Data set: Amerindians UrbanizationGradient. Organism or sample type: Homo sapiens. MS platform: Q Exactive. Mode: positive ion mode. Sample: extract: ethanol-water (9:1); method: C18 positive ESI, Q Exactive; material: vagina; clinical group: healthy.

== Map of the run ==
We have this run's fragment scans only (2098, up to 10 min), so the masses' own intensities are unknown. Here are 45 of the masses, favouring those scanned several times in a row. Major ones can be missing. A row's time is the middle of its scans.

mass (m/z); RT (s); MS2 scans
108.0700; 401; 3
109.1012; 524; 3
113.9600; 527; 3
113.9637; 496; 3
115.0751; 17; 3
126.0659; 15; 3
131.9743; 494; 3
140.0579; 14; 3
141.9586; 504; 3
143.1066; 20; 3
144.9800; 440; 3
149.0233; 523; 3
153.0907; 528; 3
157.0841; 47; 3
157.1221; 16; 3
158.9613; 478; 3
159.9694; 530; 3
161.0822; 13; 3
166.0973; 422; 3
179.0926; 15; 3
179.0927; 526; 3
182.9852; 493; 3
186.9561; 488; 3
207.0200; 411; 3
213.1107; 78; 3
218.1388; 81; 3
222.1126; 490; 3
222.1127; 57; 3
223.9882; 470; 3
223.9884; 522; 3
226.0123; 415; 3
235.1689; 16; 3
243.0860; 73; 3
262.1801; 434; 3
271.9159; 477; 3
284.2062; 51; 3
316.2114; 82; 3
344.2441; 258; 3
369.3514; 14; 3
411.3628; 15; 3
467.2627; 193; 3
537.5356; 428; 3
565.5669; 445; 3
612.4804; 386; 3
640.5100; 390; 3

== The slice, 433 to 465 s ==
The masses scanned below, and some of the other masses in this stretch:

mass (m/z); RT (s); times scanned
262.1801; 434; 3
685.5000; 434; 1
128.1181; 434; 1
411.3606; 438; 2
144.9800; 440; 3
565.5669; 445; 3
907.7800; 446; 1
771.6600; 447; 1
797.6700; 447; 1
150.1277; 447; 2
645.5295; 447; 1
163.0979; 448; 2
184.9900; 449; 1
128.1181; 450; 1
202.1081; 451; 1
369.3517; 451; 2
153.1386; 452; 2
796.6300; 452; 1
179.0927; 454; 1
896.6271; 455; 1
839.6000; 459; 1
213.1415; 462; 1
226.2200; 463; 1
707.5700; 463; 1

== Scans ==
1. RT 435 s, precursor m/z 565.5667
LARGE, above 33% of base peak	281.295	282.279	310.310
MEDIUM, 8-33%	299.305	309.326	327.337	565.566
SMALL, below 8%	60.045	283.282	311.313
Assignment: [M+H]+ of C36H72N2O2; probably N-[2-(hexadecanoylamino)ethyl]octadecanamide, CCCCCCCCCCCCCCCCCC(=O)NCCNC(=O)CCCCCCCCCCCCCCC or a near isomer. Class: Fatty Acyls.
Peak assignments: m/z 60.045 C2H6NO+; m/z 281.295 C18H37N2+; m/z 282.279 C18H36NO+; m/z 299.305 C18H39N2O+; m/z 309.326 C20H41N2+; m/z 310.310 C20H40NO+; m/z 327.337 C20H43N2O+; m/z 565.566 C36H73N2O2+ precursor

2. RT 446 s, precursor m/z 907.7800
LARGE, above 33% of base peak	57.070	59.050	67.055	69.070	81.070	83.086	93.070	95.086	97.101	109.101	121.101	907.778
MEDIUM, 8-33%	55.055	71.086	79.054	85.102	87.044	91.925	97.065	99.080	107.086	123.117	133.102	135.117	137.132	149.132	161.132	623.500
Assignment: Best ion formula, uncertain: C57H104NaO6+.
Peak assignments: m/z 55.055 C4H7+; m/z 57.070 C4H9+; m/z 59.050 C3H7O+; m/z 67.055 C5H7+; m/z 69.070 C5H9+; m/z 71.086 C5H11+; m/z 79.054 C6H7+; m/z 81.070 C6H9+; m/z 83.086 C6H11+; m/z 85.102 C6H13+; m/z 87.044 C4H7O2+; m/z 93.070 C7H9+; m/z 95.086 C7H11+; m/z 97.065 C6H9O+; m/z 97.101 C7H13+; m/z 99.080 C6H11O+; m/z 107.086 C8H11+; m/z 109.101 C8H13+; m/z 123.117 C9H15+; m/z 135.117 C10H15+; m/z 137.132 C10H17+; m/z 149.132 C11H17+; m/z 161.132 C12H17+; m/z 623.500 C39H68NaO4+; m/z 907.778 C57H104NaO6+ precursor

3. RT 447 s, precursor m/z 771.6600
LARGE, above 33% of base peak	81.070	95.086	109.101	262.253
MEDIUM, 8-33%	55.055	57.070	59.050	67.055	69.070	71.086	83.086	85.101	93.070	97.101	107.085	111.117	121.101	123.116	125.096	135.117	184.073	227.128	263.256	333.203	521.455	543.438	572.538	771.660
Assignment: Small ions: 135.117 C10H15+, 123.116 C9H15+, 111.117 C8H15+, 109.101 C8H13+, 107.085 C8H11+, 97.101 C7H13+, 95.086 C7H11+, 93.070 C7H9+, 85.101 C6H13+, 83.086 C6H11+, 81.070 C6H9+, 71.086 C5H11+, 69.070 C5H9+, 67.055 C5H7+, 59.050 C3H7O+, 57.070 C4H9+, 55.055 C4H7+. No confident formula. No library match.

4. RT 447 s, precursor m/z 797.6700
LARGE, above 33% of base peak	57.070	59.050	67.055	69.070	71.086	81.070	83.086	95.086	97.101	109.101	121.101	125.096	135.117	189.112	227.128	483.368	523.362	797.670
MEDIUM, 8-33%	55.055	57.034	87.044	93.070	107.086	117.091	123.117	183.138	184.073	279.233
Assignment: Small ions: 135.117 C10H15+, 123.117 C9H15+, 109.101 C8H13+, 107.086 C8H11+, 97.101 C7H13+, 95.086 C7H11+, 93.070 C7H9+, 87.044 C4H7O2+, 83.086 C6H11+, 81.070 C6H9+, 71.086 C5H11+, 69.070 C5H9+, 67.055 C5H7+, 59.050 C3H7O+, 57.070 C4H9+, 57.034 C3H5O+, 55.055 C4H7+. No confident formula. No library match.

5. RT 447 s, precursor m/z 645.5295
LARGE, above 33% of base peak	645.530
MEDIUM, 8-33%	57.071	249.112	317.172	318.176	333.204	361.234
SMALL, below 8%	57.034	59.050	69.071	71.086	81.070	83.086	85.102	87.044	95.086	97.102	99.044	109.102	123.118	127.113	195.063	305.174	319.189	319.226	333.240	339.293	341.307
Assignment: Small ions: 127.113 C8H15O+, 123.118 C9H15+, 109.102 C8H13+, 97.102 C7H13+, 95.086 C7H11+, 87.044 C4H7O2+, 85.102 C6H13+, 83.086 C6H11+, 81.070 C6H9+, 71.086 C5H11+, 69.071 C5H9+, 59.050 C3H7O+, 57.071 C4H9+, 57.034 C3H5O+. No confident formula. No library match.

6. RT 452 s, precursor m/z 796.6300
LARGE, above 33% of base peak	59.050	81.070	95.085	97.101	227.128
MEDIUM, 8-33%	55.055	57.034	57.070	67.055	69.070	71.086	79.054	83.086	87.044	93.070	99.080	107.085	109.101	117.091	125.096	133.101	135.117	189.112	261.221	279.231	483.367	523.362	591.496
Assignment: Small ions: 135.117 C10H15+, 109.101 C8H13+, 107.085 C8H11+, 97.101 C7H13+, 95.085 C7H11+, 93.070 C7H9+, 87.044 C4H7O2+, 83.086 C6H11+, 81.070 C6H9+, 79.054 C6H7+, 71.086 C5H11+, 69.070 C5H9+, 67.055 C5H7+, 59.050 C3H7O+, 57.070 C4H9+, 57.034 C3H5O+, 55.055 C4H7+. No confident formula. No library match.

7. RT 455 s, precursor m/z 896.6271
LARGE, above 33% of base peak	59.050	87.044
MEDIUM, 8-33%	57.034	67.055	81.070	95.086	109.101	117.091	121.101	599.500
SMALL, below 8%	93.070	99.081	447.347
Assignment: Small ions: 109.101 C8H13+, 95.086 C7H11+, 93.070 C7H9+, 87.044 C4H7O2+, 81.070 C6H9+, 67.055 C5H7+, 59.050 C3H7O+, 57.034 C3H5O+. No confident formula. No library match.

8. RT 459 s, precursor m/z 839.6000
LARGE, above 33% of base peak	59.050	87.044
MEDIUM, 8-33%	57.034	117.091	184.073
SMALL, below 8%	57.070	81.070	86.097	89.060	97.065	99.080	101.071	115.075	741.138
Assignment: Small ions: 89.060 C4H9O2+, 87.044 C4H7O2+, 81.070 C6H9+, 59.050 C3H7O+, 57.070 C4H9+, 57.034 C3H5O+. No confident formula. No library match.

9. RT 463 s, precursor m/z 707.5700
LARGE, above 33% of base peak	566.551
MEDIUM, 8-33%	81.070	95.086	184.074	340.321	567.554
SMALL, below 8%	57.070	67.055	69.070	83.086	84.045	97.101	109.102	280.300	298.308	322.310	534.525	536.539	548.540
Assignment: The ion is C38H80N2O7P+.
Peak assignments: m/z 57.070 C4H9+; m/z 67.055 C5H7+; m/z 69.070 C5H9+; m/z 81.070 C6H9+; m/z 83.086 C6H11+; m/z 84.045 C4H6NO+; m/z 95.086 C7H11+; m/z 97.101 C7H13+; m/z 109.102 C8H13+; m/z 184.074 C5H15NO4P+; m/z 280.300 C19H38N+; m/z 322.310 C21H40NO+; m/z 340.321 C21H42NO2+; m/z 534.525 C35H68NO2+; m/z 536.539 C35H70NO2+; m/z 548.540 C36H70NO2+; m/z 566.551 C36H72NO3+

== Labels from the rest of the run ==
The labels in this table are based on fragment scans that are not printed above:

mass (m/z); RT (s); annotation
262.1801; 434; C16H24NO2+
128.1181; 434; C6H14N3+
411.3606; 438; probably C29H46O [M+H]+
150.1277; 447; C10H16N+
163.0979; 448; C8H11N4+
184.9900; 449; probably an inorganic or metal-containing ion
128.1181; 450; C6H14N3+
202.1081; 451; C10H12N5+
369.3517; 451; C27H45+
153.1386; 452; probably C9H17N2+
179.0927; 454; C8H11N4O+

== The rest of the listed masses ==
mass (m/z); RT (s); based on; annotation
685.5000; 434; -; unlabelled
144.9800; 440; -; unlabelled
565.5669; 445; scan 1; likely N-[2-(hexadecanoylamino)ethyl]octadecanamide or an isomer, C36H72N2O2 [M+H]+, usually a lab contaminant
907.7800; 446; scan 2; tentatively C57H104NaO6+
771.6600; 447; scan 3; unlabelled
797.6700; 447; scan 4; unlabelled
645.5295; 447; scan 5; unlabelled
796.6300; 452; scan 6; unlabelled
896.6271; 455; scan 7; unlabelled
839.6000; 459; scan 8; unlabelled
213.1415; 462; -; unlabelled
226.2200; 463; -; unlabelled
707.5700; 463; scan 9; C38H80N2O7P+